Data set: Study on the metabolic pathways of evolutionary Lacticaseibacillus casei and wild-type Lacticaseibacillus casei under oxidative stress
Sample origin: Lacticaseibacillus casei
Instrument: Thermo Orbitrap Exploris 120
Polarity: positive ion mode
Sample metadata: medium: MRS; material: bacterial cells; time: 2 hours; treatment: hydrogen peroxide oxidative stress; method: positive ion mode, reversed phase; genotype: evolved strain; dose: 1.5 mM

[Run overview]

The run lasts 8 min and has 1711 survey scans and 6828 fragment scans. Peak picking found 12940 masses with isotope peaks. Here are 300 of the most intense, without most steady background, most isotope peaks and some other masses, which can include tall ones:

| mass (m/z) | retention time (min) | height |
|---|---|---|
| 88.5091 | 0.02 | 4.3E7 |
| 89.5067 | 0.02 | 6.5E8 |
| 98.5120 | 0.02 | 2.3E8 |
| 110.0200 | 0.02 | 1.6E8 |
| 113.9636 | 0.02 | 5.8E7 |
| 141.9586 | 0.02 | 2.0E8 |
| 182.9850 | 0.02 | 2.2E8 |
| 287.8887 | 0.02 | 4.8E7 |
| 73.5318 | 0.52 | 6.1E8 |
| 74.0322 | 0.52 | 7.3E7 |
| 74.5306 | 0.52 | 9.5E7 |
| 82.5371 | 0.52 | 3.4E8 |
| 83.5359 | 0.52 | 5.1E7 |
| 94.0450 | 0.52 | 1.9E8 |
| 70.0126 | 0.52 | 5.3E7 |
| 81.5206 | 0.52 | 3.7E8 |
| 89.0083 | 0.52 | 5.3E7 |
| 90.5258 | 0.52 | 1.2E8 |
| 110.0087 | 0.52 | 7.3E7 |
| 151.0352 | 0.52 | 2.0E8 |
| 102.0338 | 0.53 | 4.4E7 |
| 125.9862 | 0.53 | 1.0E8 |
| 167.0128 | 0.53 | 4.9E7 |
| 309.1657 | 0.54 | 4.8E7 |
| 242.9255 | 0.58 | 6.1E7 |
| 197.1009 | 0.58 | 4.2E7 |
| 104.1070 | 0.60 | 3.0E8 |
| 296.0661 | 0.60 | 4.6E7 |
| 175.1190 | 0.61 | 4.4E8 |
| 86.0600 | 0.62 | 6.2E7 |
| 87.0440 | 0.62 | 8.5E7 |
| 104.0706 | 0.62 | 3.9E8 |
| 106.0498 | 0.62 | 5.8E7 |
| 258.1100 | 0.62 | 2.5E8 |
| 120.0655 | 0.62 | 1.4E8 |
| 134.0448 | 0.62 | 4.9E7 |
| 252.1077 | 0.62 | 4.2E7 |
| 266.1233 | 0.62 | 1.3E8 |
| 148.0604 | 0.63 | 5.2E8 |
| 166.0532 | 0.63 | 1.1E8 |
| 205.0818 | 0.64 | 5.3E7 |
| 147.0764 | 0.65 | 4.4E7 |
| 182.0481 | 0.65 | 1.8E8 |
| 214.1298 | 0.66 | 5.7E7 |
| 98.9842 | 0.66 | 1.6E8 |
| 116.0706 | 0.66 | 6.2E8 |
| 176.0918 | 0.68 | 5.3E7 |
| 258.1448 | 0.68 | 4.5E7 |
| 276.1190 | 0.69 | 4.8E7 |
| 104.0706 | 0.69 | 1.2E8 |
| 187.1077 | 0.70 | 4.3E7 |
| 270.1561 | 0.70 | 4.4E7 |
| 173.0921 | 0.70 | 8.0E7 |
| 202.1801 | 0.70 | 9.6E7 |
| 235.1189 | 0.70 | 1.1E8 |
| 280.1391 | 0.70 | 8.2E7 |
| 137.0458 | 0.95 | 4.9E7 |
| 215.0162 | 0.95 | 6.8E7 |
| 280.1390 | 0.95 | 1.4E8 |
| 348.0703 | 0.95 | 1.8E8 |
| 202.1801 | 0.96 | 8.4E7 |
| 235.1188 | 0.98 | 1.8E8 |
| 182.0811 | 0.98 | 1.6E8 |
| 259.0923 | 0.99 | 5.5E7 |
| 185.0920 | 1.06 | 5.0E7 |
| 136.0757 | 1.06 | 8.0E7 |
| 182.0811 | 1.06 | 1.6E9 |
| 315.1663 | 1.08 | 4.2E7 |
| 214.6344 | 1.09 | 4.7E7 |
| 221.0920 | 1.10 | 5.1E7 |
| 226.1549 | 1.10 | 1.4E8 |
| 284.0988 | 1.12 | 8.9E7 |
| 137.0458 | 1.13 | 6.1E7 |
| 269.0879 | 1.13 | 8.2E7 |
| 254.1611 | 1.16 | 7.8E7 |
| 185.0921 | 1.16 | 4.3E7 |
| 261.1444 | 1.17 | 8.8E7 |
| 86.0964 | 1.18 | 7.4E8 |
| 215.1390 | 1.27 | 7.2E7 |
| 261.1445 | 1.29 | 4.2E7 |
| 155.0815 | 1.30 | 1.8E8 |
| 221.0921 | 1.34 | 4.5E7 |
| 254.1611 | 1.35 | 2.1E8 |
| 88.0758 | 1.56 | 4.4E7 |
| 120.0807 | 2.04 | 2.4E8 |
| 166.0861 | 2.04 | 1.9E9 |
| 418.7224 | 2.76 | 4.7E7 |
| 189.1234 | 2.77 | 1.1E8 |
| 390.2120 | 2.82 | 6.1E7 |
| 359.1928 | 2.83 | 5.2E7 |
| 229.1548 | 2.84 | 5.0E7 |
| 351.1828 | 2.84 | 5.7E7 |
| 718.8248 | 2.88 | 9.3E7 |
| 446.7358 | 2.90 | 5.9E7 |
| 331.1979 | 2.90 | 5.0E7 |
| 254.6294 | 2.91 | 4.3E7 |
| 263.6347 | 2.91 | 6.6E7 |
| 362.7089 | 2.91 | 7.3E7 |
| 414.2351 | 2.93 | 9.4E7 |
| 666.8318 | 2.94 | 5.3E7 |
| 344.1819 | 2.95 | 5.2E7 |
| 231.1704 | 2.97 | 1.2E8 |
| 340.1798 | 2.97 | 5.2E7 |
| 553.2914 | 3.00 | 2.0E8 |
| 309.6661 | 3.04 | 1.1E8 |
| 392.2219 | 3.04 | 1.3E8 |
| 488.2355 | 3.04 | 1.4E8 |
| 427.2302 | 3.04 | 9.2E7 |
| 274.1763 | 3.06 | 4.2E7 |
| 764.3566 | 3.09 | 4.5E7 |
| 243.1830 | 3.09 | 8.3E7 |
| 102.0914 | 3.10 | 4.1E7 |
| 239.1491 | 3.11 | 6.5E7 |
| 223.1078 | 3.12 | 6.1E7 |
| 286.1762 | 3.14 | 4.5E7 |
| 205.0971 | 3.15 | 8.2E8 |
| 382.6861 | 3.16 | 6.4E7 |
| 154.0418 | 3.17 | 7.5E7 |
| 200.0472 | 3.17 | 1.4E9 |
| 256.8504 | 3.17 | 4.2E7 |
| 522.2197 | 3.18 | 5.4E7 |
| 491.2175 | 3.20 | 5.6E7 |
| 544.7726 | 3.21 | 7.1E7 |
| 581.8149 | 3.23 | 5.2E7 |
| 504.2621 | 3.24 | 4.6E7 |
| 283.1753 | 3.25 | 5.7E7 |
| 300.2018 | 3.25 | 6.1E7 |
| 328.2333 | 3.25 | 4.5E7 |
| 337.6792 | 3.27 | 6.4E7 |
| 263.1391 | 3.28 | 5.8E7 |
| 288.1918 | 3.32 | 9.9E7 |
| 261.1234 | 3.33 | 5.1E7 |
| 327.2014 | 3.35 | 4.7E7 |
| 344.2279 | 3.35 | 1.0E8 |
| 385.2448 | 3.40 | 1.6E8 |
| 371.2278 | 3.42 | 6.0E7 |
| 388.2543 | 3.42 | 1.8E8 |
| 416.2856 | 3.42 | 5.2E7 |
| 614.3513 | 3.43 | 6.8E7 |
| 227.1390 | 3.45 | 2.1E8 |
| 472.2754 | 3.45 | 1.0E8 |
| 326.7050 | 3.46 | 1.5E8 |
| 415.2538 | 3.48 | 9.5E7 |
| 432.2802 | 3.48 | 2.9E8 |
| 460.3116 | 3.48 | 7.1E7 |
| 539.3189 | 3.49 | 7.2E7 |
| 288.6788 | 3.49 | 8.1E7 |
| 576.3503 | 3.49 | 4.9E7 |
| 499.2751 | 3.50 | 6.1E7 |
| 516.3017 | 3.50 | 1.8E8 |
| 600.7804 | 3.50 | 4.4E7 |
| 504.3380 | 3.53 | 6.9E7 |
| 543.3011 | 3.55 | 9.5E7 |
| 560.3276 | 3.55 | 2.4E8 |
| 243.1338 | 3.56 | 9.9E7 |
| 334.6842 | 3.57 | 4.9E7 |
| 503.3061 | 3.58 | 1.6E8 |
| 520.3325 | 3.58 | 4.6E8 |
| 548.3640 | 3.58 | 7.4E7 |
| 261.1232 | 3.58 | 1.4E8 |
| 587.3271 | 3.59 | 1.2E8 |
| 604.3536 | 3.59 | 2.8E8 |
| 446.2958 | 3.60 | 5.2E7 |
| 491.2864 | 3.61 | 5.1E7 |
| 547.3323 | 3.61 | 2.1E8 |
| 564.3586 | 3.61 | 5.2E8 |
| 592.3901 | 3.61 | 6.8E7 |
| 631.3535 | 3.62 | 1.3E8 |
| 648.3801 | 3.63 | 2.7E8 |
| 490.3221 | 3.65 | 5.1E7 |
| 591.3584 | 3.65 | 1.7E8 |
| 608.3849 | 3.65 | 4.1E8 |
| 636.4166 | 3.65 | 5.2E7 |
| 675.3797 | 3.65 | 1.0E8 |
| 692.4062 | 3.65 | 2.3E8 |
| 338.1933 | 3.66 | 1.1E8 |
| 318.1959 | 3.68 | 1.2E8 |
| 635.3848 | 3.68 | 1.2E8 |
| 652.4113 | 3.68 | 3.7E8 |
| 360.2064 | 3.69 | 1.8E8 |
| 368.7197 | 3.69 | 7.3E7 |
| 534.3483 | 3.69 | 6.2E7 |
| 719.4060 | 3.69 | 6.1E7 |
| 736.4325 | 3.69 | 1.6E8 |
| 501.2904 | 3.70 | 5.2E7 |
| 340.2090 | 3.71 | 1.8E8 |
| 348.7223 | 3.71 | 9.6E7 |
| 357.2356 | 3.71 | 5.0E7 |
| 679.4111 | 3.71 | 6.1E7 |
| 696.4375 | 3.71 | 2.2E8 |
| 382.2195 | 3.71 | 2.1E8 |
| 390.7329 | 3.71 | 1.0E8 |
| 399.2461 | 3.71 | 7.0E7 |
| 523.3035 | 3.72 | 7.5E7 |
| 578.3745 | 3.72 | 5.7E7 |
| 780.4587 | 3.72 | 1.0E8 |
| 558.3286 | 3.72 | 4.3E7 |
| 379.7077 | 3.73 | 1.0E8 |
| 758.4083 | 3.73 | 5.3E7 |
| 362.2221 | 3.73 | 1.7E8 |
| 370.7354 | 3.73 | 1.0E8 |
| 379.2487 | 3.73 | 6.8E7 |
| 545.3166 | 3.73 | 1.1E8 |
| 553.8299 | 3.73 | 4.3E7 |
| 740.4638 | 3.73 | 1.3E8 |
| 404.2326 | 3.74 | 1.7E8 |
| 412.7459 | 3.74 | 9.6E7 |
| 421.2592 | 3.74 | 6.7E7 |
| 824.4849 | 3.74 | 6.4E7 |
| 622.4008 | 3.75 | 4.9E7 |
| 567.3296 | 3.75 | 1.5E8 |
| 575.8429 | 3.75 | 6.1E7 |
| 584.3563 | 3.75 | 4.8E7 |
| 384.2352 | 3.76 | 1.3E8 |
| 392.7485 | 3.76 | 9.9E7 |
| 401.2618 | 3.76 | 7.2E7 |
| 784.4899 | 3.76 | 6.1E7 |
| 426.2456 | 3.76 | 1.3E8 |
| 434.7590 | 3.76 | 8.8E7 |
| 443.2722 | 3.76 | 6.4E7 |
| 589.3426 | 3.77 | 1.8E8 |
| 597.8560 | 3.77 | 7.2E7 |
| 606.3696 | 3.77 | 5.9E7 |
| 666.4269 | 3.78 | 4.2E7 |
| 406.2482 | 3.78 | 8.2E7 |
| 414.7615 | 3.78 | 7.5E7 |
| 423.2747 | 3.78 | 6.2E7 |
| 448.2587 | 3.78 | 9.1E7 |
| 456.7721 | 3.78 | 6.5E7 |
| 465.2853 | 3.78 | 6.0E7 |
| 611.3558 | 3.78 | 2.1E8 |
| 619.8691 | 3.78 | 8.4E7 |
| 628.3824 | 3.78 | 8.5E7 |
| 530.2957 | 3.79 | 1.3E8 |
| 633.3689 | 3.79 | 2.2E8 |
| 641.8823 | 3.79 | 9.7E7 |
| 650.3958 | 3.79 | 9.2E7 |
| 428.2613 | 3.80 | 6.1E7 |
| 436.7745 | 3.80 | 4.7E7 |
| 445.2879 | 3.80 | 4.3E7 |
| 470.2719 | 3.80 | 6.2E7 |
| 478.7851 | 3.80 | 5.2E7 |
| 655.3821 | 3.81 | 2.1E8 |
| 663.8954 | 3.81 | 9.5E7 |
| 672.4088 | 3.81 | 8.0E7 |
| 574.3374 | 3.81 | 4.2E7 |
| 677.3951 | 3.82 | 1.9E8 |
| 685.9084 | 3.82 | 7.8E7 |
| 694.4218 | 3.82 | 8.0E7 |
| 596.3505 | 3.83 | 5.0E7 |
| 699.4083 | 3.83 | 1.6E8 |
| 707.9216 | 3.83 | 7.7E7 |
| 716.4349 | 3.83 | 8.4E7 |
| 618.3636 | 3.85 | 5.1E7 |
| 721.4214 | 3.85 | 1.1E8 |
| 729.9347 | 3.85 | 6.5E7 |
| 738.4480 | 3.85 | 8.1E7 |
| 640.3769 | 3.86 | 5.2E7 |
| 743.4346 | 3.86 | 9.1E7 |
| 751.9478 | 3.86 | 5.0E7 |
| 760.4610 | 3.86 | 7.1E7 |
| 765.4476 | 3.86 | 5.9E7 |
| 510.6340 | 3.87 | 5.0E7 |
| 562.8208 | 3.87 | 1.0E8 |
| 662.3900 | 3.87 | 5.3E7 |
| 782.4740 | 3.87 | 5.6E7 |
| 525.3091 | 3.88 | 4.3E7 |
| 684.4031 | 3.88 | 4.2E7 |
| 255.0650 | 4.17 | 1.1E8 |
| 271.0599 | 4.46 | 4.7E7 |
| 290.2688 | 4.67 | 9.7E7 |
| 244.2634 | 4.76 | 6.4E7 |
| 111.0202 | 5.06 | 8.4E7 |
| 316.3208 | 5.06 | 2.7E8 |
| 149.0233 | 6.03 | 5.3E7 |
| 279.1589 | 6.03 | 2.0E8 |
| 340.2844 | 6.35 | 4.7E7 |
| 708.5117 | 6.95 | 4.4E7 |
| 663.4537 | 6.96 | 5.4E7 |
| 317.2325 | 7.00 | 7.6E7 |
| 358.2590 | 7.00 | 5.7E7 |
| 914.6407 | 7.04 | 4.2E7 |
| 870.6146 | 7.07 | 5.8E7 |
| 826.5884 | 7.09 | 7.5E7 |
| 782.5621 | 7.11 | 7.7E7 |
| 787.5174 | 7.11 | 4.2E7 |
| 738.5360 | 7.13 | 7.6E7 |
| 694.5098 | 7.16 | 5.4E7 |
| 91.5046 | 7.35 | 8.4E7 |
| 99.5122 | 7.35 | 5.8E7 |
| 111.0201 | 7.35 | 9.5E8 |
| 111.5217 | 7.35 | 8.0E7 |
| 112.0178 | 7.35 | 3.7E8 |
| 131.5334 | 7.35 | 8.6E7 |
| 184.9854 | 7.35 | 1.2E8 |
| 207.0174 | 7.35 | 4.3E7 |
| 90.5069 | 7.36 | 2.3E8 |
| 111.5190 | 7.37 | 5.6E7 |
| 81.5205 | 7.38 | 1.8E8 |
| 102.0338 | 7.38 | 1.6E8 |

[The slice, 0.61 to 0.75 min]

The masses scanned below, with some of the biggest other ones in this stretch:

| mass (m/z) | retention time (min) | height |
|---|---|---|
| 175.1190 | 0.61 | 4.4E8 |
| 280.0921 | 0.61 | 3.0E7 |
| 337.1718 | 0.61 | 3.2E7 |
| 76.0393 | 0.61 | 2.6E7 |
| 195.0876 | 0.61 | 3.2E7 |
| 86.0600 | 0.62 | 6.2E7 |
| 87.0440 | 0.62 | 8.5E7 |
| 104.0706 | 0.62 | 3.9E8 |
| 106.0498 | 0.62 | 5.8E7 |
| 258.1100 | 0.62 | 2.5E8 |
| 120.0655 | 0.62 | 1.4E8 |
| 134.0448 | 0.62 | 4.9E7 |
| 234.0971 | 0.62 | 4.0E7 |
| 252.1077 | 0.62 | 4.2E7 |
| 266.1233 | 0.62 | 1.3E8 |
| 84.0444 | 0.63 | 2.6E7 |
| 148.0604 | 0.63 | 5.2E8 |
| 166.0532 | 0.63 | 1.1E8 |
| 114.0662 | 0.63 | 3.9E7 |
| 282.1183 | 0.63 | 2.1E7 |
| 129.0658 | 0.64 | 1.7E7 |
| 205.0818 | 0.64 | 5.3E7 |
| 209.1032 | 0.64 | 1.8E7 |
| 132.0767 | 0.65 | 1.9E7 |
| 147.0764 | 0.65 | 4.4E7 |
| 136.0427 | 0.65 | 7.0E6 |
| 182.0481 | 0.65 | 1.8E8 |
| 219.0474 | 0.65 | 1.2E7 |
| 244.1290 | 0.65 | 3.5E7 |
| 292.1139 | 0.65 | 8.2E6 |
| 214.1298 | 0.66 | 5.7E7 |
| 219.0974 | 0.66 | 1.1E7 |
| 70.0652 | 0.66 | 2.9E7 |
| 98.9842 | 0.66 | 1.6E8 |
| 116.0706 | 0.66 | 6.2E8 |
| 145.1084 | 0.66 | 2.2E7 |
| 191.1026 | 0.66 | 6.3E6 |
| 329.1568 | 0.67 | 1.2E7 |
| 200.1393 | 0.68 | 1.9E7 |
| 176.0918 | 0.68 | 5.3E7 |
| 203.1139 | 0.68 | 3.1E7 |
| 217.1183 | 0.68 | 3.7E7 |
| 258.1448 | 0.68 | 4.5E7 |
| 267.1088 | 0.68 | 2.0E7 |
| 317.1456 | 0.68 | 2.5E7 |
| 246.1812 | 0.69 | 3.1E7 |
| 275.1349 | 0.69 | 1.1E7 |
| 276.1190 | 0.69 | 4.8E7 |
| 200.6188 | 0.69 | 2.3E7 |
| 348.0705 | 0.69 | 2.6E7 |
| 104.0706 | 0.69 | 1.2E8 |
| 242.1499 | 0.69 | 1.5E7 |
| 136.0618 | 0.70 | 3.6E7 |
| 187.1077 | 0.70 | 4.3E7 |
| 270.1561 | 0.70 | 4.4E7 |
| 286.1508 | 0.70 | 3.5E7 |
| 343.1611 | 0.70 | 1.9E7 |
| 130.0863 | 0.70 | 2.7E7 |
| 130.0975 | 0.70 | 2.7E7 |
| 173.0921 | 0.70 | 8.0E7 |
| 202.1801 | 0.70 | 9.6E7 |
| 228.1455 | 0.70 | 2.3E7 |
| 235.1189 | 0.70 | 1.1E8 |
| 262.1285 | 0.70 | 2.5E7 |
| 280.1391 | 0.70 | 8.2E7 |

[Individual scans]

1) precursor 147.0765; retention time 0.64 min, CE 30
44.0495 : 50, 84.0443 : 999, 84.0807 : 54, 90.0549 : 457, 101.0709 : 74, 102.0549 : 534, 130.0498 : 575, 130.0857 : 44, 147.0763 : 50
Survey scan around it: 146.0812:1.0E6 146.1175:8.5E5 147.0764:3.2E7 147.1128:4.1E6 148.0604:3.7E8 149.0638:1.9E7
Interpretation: C5H11N2O3+; most likely C5H10N2O3 as [M+H]+. No structure assigned. Class: Carboxylic acids and derivatives.
Candidates for C5H10N2O3 [M+H]+, with the chance of each: 0.07 Glycyl-Alanine, CC(NC(=O)CN)C(=O)O; 0.05 Glutamine, NC(=O)CCC(N)C(=O)O; 0.88 something else
Assigned peaks: 147.0763 = C5H11N2O3+ (precursor); 130.0498 = C5H8NO3+ loss of NH3; 102.0549 = C4H8NO2+ loss of CH3NO; 101.0709 = C4H9N2O+ loss of CH2O2; 90.0549 = C3H8NO2+ loss of C2H3NO; 84.0443 = C4H6NO+ loss of CH5NO2; 44.0495 = C2H6N+

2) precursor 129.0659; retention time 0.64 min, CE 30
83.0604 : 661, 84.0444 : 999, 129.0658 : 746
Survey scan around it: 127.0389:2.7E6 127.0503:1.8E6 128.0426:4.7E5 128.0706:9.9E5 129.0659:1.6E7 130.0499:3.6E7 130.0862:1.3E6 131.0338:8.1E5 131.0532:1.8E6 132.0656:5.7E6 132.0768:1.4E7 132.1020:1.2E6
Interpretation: The ion is C5H9N2O2+. Class: Carboxylic acids and derivatives.
Assigned peaks: 129.0658 = C5H9N2O2+ (precursor); 84.0444 = C4H6NO+ loss of CH3NO; 83.0604 = C4H7N2+ loss of CH2O2

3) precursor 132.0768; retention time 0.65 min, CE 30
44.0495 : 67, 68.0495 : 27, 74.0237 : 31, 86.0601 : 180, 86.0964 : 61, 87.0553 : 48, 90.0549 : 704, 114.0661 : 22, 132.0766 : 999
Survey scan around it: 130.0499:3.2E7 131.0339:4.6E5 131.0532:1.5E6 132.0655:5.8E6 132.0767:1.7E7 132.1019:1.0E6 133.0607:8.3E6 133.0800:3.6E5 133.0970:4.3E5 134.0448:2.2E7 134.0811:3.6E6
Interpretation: C4H9N3O2, seen as [M+H]+. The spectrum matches Creatine, CN(CC(=O)O)C(=N)N (MSI level 2). Compound class: Organic acids and derivatives > Carboxylic acids and derivatives.
Assigned peaks: 132.0766 = C4H10N3O2+ (precursor); 114.0661 = C4H8N3O+ loss of H2O; 90.0549 = C3H8NO2+ loss of CH2N2; 87.0553 = C3H7N2O+ loss of CH3NO

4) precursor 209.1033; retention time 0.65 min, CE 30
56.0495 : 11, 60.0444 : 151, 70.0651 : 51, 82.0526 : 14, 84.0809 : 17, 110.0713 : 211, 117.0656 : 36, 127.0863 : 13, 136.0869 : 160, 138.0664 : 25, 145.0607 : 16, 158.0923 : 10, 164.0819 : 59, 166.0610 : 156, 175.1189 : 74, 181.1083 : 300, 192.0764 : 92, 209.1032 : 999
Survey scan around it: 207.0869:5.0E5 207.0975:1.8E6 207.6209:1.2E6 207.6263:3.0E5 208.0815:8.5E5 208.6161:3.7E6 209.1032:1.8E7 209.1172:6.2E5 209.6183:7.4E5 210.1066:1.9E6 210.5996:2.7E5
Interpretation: The ion is C9H13N4O2+. Class: Carboxylic acids and derivatives.
Assigned peaks: 209.1032 = C9H13N4O2+ (precursor); 192.0764 = C9H10N3O2+ loss of NH3; 181.1083 = C8H13N4O+ loss of CO; 166.0610 = C7H8N3O2+ loss of C2H5N; 164.0819 = C8H10N3O+ loss of CH3NO; 138.0664 = C6H8N3O+ loss of C3H5NO; 136.0869 = C7H10N3+ loss of C2H3NO2; 127.0863 = C6H11N2O+ loss of C3H2N2O; 117.0656 = C4H9N2O2+ loss of C5H4N2; 110.0713 = C5H8N3+ loss of C4H5NO2; 84.0809 = C5H10N+; 70.0651 = C4H8N+; 60.0444 = C2H6NO+

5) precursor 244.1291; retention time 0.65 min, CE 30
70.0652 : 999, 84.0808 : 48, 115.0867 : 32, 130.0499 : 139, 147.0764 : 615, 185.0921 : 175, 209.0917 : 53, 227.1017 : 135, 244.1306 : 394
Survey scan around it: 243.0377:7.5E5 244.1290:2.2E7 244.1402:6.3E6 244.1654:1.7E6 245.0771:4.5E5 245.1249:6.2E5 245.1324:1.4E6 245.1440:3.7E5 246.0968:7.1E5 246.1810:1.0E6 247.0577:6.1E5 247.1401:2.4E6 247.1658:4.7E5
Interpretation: The ion is C10H18N3O4+. Class: Carboxylic acids and derivatives.
Assigned peaks: 244.1306 = C10H18N3O4+ (precursor); 227.1017 = C10H15N2O4+ loss of NH3; 209.0917 = C10H13N2O3+ loss of H2O + NH3; 185.0921 = C8H13N2O3+ loss of C2H5NO; 147.0764 = C5H11N2O3+ loss of C5H7NO; 130.0499 = C5H8NO3+; 84.0808 = C5H10N+; 70.0652 = C4H8N+

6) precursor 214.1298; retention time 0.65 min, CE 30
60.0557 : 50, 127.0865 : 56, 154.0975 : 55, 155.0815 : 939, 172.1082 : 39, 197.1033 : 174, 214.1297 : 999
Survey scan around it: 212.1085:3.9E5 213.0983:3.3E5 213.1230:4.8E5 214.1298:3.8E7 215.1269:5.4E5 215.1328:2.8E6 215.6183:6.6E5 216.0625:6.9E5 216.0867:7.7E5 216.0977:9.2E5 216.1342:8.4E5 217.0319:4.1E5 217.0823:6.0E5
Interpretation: C8H16N5O2+; most likely C8H15N5O2 as [M+H]+. No structure assigned. Class: Carboxylic acids and derivatives.
Candidates for C8H15N5O2 [M+H]+, with the chance of each: 0.43 2-[3-[(2S)-3,6-dioxopiperazin-2-yl]propyl]guanidine, NC(N)=NCCCC1NC(=O)CNC1=O; 0.03 CC1(C)C(=O)NC(=O)N1CCN=C(N)N; 0.03 CN1C(=O)CNC(=O)C1CCN=C(N)N (in silico); 0.51 something else
Assigned peaks: 214.1297 = C8H16N5O2+ (precursor); 197.1033 = C8H13N4O2+ loss of NH3; 172.1082 = C7H14N3O2+ loss of CH2N2; 155.0815 = C7H11N2O2+ loss of CH5N3; 154.0975 = C7H12N3O+ loss of CH4N2O; 127.0865 = C6H11N2O+ loss of C2H5N3O

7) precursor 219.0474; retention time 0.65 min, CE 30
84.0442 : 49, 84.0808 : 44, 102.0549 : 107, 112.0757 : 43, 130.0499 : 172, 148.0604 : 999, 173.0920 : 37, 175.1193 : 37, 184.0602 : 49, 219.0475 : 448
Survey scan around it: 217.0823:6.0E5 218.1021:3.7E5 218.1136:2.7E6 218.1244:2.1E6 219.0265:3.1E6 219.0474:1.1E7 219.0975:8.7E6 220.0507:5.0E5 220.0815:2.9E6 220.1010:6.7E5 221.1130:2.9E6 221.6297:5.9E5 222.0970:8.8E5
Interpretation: No confident formula. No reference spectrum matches. The spectrum may be mixed.

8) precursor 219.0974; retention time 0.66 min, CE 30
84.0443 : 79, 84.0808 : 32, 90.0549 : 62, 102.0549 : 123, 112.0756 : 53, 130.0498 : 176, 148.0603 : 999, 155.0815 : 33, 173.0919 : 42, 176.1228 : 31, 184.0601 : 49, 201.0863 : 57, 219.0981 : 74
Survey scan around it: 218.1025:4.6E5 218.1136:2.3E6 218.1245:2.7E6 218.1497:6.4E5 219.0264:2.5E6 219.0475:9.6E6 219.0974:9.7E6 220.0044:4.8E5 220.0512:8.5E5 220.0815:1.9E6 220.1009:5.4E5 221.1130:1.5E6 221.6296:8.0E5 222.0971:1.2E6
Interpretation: Likely Alanine glutamate, CC(N)C(=O)NC(CCC(=O)O)C(=O)O or a close isomer (C8H14N2O5, [M+H]+). Class: Carboxylic acids and derivatives. The spectrum may be mixed.
Assigned peaks: 219.0981 = C8H15N2O5+ (precursor); 201.0863 = C8H13N2O4+ loss of H2O; 184.0601 = C8H10NO4+ loss of H2O + NH3; 173.0919 = C7H13N2O3+ loss of CH2O2; 148.0603 = C5H10NO4+ loss of C3H5NO; 130.0498 = C5H8NO3+ loss of C3H7NO2; 112.0756 = C6H10NO+; 102.0549 = C4H8NO2+; 90.0549 = C3H8NO2+; 84.0443 = C4H6NO+

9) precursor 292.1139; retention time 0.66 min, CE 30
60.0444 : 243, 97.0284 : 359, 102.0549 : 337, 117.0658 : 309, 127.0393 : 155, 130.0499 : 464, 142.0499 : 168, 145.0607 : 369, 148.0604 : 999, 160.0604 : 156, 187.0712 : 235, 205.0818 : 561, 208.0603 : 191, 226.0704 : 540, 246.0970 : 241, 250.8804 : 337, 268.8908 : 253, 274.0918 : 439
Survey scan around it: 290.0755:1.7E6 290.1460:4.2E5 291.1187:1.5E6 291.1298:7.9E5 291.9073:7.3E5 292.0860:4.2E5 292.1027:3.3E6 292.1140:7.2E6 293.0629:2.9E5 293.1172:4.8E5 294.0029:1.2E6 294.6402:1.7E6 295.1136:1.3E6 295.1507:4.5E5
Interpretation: C10H18N3O7+; most likely C10H17N3O7 as [M+H]+. No structure assigned.
Candidates for C10H17N3O7 [M+H]+, with the chance of each: 0.48 Ser-Gly-Glu, NC(CO)C(=O)NCC(=O)NC(CCC(=O)O)C(=O)O; 0.52 something else
Assigned peaks: 205.0818 = C7H13N2O5+ loss of C3H5NO2; 187.0712 = C7H11N2O4+; 160.0604 = C6H10NO4+; 148.0604 = C5H10NO4+; 145.0607 = C5H9N2O3+; 142.0499 = C6H8NO3+; 130.0499 = C5H8NO3+; 127.0393 = C6H7O3+; 117.0658 = C4H9N2O2+; 102.0549 = C4H8NO2+; 97.0284 = C5H5O2+; 60.0444 = C2H6NO+

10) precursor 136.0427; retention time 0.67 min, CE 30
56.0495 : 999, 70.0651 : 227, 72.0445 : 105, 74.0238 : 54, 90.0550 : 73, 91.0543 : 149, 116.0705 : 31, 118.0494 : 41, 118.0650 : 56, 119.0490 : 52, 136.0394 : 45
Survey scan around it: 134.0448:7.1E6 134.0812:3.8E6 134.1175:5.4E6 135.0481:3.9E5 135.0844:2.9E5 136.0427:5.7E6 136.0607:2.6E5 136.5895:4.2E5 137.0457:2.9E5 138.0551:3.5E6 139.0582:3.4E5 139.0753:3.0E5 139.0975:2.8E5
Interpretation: The ion is C4H10NO2S+. Possibly formed in the source.
Assigned peaks: 90.0550 = C3H8NO2+ loss of CH2S; 74.0238 = C2H4NO2+ loss of C2H6S; 72.0445 = C3H6NO+ loss of CH4OS; 70.0651 = C4H8N+ loss of H2O2S; 56.0495 = C3H6N+ loss of CH4O2S

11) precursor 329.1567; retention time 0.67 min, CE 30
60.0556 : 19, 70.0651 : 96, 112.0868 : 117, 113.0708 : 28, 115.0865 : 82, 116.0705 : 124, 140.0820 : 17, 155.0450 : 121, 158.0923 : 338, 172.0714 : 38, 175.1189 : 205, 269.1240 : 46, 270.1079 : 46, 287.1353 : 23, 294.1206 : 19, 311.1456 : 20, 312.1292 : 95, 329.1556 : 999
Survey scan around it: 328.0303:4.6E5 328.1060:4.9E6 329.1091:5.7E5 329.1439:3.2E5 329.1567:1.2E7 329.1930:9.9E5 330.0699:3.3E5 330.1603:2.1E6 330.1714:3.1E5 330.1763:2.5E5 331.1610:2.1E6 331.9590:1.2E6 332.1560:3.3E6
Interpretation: C12H21N6O5+; most likely C12H20N6O5 as [M+H]+. No structure assigned.
Assigned peaks: 329.1556 = C12H21N6O5+ (precursor); 312.1292 = C12H18N5O5+ loss of NH3; 311.1456 = C12H19N6O4+ loss of H2O; 287.1353 = C11H19N4O5+ loss of CH2N2; 270.1079 = C11H16N3O5+ loss of CH5N3; 269.1240 = C11H17N4O4+ loss of CH4N2O; 175.1189 = C6H15N4O2+; 172.0714 = C6H10N3O3+; 158.0923 = C6H12N3O2+; 155.0450 = C6H7N2O3+; 140.0820 = C6H10N3O+; 116.0705 = C5H10NO2+; 115.0865 = C5H11N2O+; 113.0708 = C5H9N2O+; 112.0868 = C5H10N3+; 70.0651 = C4H8N+

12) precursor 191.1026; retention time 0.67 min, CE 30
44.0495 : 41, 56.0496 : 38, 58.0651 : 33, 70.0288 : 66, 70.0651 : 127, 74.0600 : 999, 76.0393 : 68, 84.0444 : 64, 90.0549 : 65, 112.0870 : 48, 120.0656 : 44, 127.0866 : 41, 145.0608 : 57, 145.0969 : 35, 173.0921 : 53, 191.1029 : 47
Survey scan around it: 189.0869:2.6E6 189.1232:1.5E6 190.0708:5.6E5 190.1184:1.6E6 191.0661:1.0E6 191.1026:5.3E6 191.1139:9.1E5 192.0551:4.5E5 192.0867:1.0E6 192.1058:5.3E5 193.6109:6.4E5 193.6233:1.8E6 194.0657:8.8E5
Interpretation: C7H15N2O4+; most likely C7H14N2O4 as [M+H]+. No structure assigned. Class: Carboxylic acids and derivatives.
Candidates for C7H14N2O4 [M+H]+, with the chance of each: 0.41 H-thr-ala-oh, CC(NC(=O)C(N)C(C)O)C(=O)O; 0.08 alanyl-threonine, CC(N)C(=O)NC(C(=O)O)C(C)O; 0.51 something else
Assigned peaks: 191.1029 = C7H15N2O4+ (precursor); 173.0921 = C7H13N2O3+ loss of H2O; 145.0608 = C5H9N2O3+ loss of C2H6O; 127.0866 = C6H11N2O+ loss of CH2O2 + H2O; 120.0656 = C4H10NO3+ loss of C3H5NO; 90.0549 = C3H8NO2+; 84.0444 = C4H6NO+; 76.0393 = C2H6NO2+; 74.0600 = C3H8NO+; 70.0651 = C4H8N+; 70.0288 = C3H4NO+; 44.0495 = C2H6N+

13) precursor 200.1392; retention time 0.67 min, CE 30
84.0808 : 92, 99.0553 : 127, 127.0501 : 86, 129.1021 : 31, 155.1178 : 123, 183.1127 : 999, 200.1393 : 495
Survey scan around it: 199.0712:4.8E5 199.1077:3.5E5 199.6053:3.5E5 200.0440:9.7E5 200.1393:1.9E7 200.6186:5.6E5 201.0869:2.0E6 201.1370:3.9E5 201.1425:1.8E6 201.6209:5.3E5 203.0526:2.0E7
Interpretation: The ion is C9H18N3O2+.
Candidates for C9H17N3O2 [M+H]+, with the chance of each: 0.42 3-(4-aminobutyl)-6-methylpiperazine-2,5-dione, CC1NC(=O)C(CCCCN)NC1=O; 0.58 something else
Assigned peaks: 200.1393 = C9H18N3O2+ (precursor); 183.1127 = C9H15N2O2+ loss of NH3; 155.1178 = C8H15N2O+ loss of CH3NO; 127.0501 = C5H7N2O2+ loss of C4H11N; 99.0553 = C4H7N2O+; 84.0808 = C5H10N+

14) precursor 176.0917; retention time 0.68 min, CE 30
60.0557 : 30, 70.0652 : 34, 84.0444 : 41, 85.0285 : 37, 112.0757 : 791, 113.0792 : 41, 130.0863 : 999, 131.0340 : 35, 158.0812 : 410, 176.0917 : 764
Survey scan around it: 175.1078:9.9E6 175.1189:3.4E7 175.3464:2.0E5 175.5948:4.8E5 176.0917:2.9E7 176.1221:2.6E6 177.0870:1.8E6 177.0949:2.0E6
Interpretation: C7H13NO4, [M+H]+, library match (level 2). SMILES CCNC(CCC(=O)O)C(=O)O.
Assigned peaks: 176.0917 = C7H14NO4+ (precursor); 158.0812 = C7H12NO3+ loss of H2O; 131.0340 = C5H7O4+ loss of C2H7N; 130.0863 = C6H12NO2+ loss of CH2O2; 112.0757 = C6H10NO+ loss of CH2O2 + H2O; 85.0285 = C4H5O2+ loss of C3H9NO2; 84.0444 = C4H6NO+ loss of C3H8O3

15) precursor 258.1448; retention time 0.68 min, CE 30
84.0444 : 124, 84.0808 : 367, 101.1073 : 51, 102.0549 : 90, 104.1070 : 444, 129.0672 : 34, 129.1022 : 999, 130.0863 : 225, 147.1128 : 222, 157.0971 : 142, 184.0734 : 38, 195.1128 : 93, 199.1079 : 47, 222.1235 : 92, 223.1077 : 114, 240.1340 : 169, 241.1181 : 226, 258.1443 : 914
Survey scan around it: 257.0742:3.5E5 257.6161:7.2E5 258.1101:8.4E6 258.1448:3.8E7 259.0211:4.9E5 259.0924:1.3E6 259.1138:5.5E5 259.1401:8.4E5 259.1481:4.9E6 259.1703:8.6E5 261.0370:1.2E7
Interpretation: The ion is C11H20N3O4+. Class: Carboxylic acids and derivatives.
Assigned peaks: 258.1443 = C11H20N3O4+ (precursor); 241.1181 = C11H17N2O4+ loss of NH3; 240.1340 = C11H18N3O3+ loss of H2O; 223.1077 = C11H15N2O3+ loss of H2O + NH3; 222.1235 = C11H16N3O2+ loss of 2 H2O; 199.1079 = C9H15N2O3+ loss of C2H5NO; 195.1128 = C10H15N2O2+ loss of CH5NO2; 157.0971 = C7H13N2O2+; 147.1128 = C6H15N2O2+; 130.0863 = C6H12NO2+; 129.1022 = C6H13N2O+; 104.1070 = C5H14NO+; 102.0549 = C4H8NO2+; 101.1073 = C5H13N2+; 84.0808 = C5H10N+; 84.0444 = C4H6NO+

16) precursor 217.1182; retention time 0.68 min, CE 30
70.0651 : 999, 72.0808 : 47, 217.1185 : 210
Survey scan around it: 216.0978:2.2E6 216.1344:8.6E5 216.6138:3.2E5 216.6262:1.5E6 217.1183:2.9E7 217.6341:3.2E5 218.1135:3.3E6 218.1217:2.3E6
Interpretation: C9H17N2O4+; most likely C9H16N2O4 as [M+H]+. No structure assigned. Class: Carboxylic acids and derivatives.
Candidates for C9H16N2O4 [M+H]+, with the chance of each: 0.47 prolylthreonine, CC(O)C(NC(=O)C1CCCN1)C(=O)O; 0.04 H-thr-pro-oh, CC(O)C(N)C(=O)N1CCCC1C(=O)O; 0.49 something else
Assigned peaks: 217.1185 = C9H17N2O4+ (precursor); 72.0808 = C4H10N+; 70.0651 = C4H8N+

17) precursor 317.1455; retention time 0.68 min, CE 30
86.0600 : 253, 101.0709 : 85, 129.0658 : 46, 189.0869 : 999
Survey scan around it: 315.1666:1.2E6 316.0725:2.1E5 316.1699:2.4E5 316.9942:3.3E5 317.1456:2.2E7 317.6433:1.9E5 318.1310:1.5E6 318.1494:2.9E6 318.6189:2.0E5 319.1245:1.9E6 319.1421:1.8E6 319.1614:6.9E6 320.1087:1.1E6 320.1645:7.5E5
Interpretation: C12H21N4O6+; most likely C12H20N4O6 as [M+H]+. No structure assigned. Class: Carboxylic acids and derivatives.
Candidates for C12H20N4O6 [M+H]+, with the chance of each: 0.16 CC(NC(=O)CN)C(=O)N1CC(O)CC1C(=O)NCC(=O)O (in silico); 0.84 something else
Assigned peaks: 189.0869 = C7H13N2O4+; 129.0658 = C5H9N2O2+; 101.0709 = C4H9N2O+; 86.0600 = C4H8NO+

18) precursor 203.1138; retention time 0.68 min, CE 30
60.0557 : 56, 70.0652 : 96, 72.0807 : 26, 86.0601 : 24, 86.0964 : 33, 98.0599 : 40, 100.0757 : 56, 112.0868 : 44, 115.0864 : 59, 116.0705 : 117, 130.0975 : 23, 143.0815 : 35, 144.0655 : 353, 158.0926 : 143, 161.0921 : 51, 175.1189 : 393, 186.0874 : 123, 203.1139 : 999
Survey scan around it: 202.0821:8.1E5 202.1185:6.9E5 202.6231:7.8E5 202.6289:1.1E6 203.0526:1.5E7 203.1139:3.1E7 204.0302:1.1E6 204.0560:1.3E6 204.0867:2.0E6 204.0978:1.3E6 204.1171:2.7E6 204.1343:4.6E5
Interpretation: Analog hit: a known compound | CCC(=O)NC(CCCN=C(N)N)C(=O)O | [M+H]+ | delta -28.0313 | -C2H4. (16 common, 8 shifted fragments) Ion C7H15N4O3+, neutral C7H14N4O3. Treat the relationship as a lead only.
Assigned peaks: 203.1139 = C7H15N4O3+ (precursor); 186.0874 = C7H12N3O3+ loss of NH3; 175.1189 = C6H15N4O2+ loss of CO; 161.0921 = C6H13N2O3+ loss of CH2N2; 158.0926 = C6H12N3O2+ loss of CH3NO; 144.0655 = C6H10NO3+ loss of CH5N3; 143.0815 = C6H11N2O2+ loss of CH4N2O; 130.0975 = C5H12N3O+ loss of C2H3NO2; 116.0705 = C5H10NO2+ loss of C2H5N3O; 115.0864 = C5H11N2O+ loss of C2H4N2O2; 112.0868 = C5H10N3+ loss of C2H5NO3; 100.0757 = C5H10NO+; 98.0599 = C5H8NO+; 86.0601 = C4H8NO+; 72.0807 = C4H10N+; 70.0652 = C4H8N+

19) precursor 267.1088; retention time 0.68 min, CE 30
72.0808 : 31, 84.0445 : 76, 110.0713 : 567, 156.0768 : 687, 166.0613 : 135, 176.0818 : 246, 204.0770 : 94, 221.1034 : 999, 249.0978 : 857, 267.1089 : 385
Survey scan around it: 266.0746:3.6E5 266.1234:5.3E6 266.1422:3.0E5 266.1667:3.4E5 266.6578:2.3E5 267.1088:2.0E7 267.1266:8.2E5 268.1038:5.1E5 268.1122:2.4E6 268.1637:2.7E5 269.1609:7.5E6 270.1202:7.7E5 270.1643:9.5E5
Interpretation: The ion is C11H15N4O4+. Class: Carboxylic acids and derivatives.
Candidates, with the chance of each: 0.06 O=C1CCC(C(=O)NC(Cc2cnc[nH]2)C(=O)O)N1 as [M+H]+; 0.06 Glutamylhistidine, NC(CCC(=O)O)C(=O)NC(Cc1c[nH]cn1)C(=O)O as [M+H-H2O]+; 0.88 something else
Assigned peaks: 267.1089 = C11H15N4O4+ (precursor); 249.0978 = C11H13N4O3+ loss of H2O; 221.1034 = C10H13N4O2+ loss of CH2O2; 204.0770 = C10H10N3O2+ loss of CH5NO2; 176.0818 = C9H10N3O+ loss of C2H5NO3; 166.0613 = C7H8N3O2+; 156.0768 = C6H10N3O2+; 110.0713 = C5H8N3+; 84.0445 = C4H6NO+

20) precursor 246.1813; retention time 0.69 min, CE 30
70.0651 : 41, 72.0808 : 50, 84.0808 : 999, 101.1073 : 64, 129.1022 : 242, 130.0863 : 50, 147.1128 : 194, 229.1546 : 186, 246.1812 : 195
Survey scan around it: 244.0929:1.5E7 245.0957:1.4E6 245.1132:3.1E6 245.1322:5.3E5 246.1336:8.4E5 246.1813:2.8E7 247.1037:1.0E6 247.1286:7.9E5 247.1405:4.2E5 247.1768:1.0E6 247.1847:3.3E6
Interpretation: C11H24N3O3+; most likely C11H23N3O3 as [M+H]+. No structure assigned.
Assigned peaks: 246.1812 = C11H24N3O3+ (precursor); 229.1546 = C11H21N2O3+ loss of NH3; 147.1128 = C6H15N2O2+ loss of C5H9NO; 130.0863 = C6H12NO2+; 129.1022 = C6H13N2O+; 101.1073 = C5H13N2+; 84.0808 = C5H10N+; 72.0808 = C4H10N+; 70.0651 = C4H8N+

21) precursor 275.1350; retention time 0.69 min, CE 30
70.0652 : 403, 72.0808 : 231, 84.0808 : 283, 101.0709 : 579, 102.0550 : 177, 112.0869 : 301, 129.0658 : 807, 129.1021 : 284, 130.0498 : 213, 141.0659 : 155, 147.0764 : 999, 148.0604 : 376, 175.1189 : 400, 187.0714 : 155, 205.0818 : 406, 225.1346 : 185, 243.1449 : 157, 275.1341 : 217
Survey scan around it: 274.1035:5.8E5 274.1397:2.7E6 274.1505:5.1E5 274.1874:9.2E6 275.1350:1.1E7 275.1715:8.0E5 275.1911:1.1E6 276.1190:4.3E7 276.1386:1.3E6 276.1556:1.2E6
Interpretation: C10H19N4O5+; most likely C10H18N4O5 as [M+H]+. No structure assigned.
Assigned peaks: 275.1341 = C10H19N4O5+ (precursor); 205.0818 = C7H13N2O5+ loss of C3H6N2; 187.0714 = C7H11N2O4+ loss of C3H8N2O; 175.1189 = C6H15N4O2+; 148.0604 = C5H10NO4+; 147.0764 = C5H11N2O3+; 141.0659 = C6H9N2O2+; 130.0498 = C5H8NO3+; 129.1021 = C6H13N2O+; 129.0658 = C5H9N2O2+; 112.0869 = C5H10N3+; 102.0550 = C4H8NO2+; 101.0709 = C4H9N2O+; 84.0808 = C5H10N+; 72.0808 = C4H10N+; 70.0652 = C4H8N+

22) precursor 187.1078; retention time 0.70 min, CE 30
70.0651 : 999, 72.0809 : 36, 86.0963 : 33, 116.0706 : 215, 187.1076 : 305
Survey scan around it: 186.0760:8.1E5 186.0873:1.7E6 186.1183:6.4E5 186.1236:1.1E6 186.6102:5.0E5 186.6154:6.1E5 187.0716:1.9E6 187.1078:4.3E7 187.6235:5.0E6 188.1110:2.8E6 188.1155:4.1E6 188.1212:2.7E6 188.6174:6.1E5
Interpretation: The ion is C8H15N2O3+. Class: Carboxylic acids and derivatives.
Assigned peaks: 187.1076 = C8H15N2O3+ (precursor); 116.0706 = C5H10NO2+ loss of C3H5NO; 70.0651 = C4H8N+

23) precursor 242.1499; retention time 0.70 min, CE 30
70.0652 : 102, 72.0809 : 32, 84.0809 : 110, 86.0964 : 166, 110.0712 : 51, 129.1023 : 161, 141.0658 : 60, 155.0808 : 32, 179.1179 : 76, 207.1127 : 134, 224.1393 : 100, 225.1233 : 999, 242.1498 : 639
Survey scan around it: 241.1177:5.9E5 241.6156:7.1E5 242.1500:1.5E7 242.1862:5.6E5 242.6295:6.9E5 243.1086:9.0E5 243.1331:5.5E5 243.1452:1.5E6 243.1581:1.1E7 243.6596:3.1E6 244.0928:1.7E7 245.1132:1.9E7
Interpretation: C11H20N3O3+; most likely C11H19N3O3 as [M+H]+. No structure assigned. Class: Carboxylic acids and derivatives.
Candidates for C11H19N3O3 [M+H]+, with the chance of each: 0.19 NCCCCC1NC(=O)C2CC(O)CN2C1=O (in silico); 0.81 something else
Assigned peaks: 242.1498 = C11H20N3O3+ (precursor); 225.1233 = C11H17N2O3+ loss of NH3; 224.1393 = C11H18N3O2+ loss of H2O; 207.1127 = C11H15N2O2+ loss of H2O + NH3; 179.1179 = C10H15N2O+ loss of CH5NO2; 141.0658 = C6H9N2O2+; 129.1023 = C6H13N2O+; 110.0712 = C5H8N3+; 86.0964 = C5H12N+; 84.0809 = C5H10N+; 70.0652 = C4H8N+

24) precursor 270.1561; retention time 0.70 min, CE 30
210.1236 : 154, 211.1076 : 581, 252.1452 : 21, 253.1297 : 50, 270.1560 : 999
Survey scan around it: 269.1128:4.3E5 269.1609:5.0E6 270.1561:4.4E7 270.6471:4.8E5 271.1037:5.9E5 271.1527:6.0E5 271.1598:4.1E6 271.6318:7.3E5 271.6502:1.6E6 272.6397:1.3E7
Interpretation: C11H20N5O3+; most likely C11H19N5O3 as [M+H]+. No structure assigned.
Assigned peaks: 270.1560 = C11H20N5O3+ (precursor); 253.1297 = C11H17N4O3+ loss of NH3; 211.1076 = C10H15N2O3+ loss of CH5N3; 210.1236 = C10H16N3O2+ loss of CH4N2O

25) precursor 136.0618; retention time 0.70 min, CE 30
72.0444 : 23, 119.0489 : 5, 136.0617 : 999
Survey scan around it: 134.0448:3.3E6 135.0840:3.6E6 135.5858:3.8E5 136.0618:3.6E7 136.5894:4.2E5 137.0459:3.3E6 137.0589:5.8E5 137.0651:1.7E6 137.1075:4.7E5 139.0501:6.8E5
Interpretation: The ion is C5H6N5+. Possibly formed in the source.

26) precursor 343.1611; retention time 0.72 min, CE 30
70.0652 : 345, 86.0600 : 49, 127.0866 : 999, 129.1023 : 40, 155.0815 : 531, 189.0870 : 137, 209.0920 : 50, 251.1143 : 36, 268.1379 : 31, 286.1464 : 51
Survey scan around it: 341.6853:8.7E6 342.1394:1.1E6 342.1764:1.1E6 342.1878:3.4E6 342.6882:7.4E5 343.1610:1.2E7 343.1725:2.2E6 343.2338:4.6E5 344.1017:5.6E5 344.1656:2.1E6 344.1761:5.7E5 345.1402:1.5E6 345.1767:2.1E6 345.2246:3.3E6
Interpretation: C14H23N4O6+; most likely C14H22N4O6 as [M+H]+. No structure assigned. Class: Carboxylic acids and derivatives.
Candidates for C14H22N4O6 [M+H]+, with the chance of each: 0.20 NCC(=O)N1CCCC1C(=O)N1CC(O)CC1C(=O)NCC(=O)O (in silico); 0.80 something else
Assigned peaks: 209.0920 = C10H13N2O3+; 189.0870 = C7H13N2O4+; 155.0815 = C7H11N2O2+; 127.0866 = C6H11N2O+; 86.0600 = C4H8NO+; 70.0652 = C4H8N+

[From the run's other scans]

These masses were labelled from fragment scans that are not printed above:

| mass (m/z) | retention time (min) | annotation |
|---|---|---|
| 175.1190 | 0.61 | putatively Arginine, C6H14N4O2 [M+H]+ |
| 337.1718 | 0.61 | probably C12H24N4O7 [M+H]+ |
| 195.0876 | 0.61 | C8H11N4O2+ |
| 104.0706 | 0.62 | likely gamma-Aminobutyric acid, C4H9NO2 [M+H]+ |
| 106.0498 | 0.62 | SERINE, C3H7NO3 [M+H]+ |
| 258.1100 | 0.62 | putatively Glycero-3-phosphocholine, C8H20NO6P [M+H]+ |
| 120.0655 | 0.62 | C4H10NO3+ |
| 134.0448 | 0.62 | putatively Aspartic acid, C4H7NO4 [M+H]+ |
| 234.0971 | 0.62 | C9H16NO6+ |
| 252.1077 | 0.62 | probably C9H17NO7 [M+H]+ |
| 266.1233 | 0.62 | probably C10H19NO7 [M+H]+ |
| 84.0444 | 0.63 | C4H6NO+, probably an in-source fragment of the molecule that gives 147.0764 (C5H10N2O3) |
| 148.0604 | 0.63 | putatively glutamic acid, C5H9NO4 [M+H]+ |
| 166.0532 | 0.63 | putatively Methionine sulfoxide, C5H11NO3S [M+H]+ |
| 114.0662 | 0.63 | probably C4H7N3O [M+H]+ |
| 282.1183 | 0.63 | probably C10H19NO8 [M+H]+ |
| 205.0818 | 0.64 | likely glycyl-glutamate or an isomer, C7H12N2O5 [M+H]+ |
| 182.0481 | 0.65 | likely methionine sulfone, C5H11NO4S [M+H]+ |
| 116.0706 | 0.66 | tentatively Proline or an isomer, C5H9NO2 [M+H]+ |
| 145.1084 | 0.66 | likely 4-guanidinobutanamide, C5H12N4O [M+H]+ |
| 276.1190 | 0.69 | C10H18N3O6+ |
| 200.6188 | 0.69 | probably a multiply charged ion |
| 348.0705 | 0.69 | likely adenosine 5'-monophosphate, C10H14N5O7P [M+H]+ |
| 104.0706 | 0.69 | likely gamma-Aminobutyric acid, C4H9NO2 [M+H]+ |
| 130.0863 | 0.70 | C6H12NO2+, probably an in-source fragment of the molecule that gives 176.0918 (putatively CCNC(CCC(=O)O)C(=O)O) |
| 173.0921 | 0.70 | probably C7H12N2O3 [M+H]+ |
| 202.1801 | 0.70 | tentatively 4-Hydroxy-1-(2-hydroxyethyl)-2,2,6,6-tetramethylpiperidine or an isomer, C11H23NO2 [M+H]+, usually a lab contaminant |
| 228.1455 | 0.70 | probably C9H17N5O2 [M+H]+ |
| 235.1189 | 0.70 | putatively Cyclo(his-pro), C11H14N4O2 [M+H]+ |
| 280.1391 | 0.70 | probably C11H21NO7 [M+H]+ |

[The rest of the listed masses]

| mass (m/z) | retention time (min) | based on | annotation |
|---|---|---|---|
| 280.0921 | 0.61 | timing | probably [M+Na]+ of the molecule that gives 258.1100 (putatively Glycero-3-phosphocholine) |
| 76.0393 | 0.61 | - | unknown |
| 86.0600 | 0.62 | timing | probably [M+H-H2O]+ of the molecule that gives 104.0706 (likely gamma-Aminobutyric acid) |
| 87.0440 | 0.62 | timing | probably [M+H-NH3]+ of the molecule that gives 104.0706 (likely gamma-Aminobutyric acid) |
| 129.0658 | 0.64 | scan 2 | C5H9N2O2+ |
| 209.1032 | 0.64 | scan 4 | C9H13N4O2+ |
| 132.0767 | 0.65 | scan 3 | putatively Creatine, C4H9N3O2 [M+H]+ |
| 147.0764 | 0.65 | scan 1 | probably C5H10N2O3 [M+H]+ |
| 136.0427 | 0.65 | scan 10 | C4H10NO2S+ |
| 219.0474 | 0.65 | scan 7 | unknown |
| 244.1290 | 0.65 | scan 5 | C10H18N3O4+ |
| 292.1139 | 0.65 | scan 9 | probably C10H17N3O7 [M+H]+ |
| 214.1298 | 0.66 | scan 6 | probably C8H15N5O2 [M+H]+ |
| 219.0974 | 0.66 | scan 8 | likely Alanine glutamate or an isomer, C8H14N2O5 [M+H]+ (the spectrum may be mixed) |
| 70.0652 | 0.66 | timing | probably an in-source fragment of the molecule that gives 217.1183 (C9H16N2O4) |
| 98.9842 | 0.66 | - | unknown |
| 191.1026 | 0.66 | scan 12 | probably C7H14N2O4 [M+H]+ |
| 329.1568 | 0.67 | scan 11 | probably C12H20N6O5 [M+H]+ |
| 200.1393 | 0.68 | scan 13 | C9H18N3O2+ |
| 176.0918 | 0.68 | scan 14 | putatively CCNC(CCC(=O)O)C(=O)O, C7H13NO4 [M+H]+ |
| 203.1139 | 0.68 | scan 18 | probably C7H14N4O3 [M+H]+ |
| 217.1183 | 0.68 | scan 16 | probably C9H16N2O4 [M+H]+ |
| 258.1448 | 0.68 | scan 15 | C11H20N3O4+ |
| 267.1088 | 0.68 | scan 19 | C11H15N4O4+ |
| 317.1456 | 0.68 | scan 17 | probably C12H20N4O6 [M+H]+ |
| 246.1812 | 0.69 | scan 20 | probably C11H23N3O3 [M+H]+ |
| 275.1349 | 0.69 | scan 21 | probably C10H18N4O5 [M+H]+ |
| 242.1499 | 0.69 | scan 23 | probably C11H19N3O3 [M+H]+ |
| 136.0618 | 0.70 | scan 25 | probably C5H6N5+ |
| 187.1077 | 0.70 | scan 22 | C8H15N2O3+ |
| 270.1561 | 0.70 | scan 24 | probably C11H19N5O3 [M+H]+ |
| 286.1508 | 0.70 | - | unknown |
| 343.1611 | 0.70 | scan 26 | probably C14H22N4O6 [M+H]+ |
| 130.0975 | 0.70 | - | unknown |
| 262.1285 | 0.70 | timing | probably [M+H-H2O]+ of the molecule that gives 280.1391 (C11H21NO7) |

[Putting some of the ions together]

- At 0.62 min, 3 masses probably come from one molecule, likely gamma-Aminobutyric acid (C4H9NO2): 104.0706 [M+H]+, 86.0600 [M+H-H2O]+ and 87.0440 [M+H-NH3]+.
- At 0.62 min, 2 masses probably come from one molecule, putatively Glycero-3-phosphocholine (C8H20NO6P): 258.1100 [M+H]+ and 280.0921 [M+Na]+.
- At 0.65 min, 2 masses probably come from one molecule, C5H10N2O3: 147.0764 [M+H]+ and 84.0444 fragment.
- At 0.68 min, 2 masses probably come from one molecule, putatively CCNC(CCC(=O)O)C(=O)O (C7H13NO4): 176.0918 [M+H]+ and 130.0863 fragment.
- At 0.68 min, 2 masses probably come from one molecule, C9H16N2O4: 217.1183 [M+H]+ and 70.0652 fragment.
- At 0.70 min, 2 masses probably come from one molecule, C11H21NO7: 280.1391 [M+H]+ and 262.1285 [M+H-H2O]+.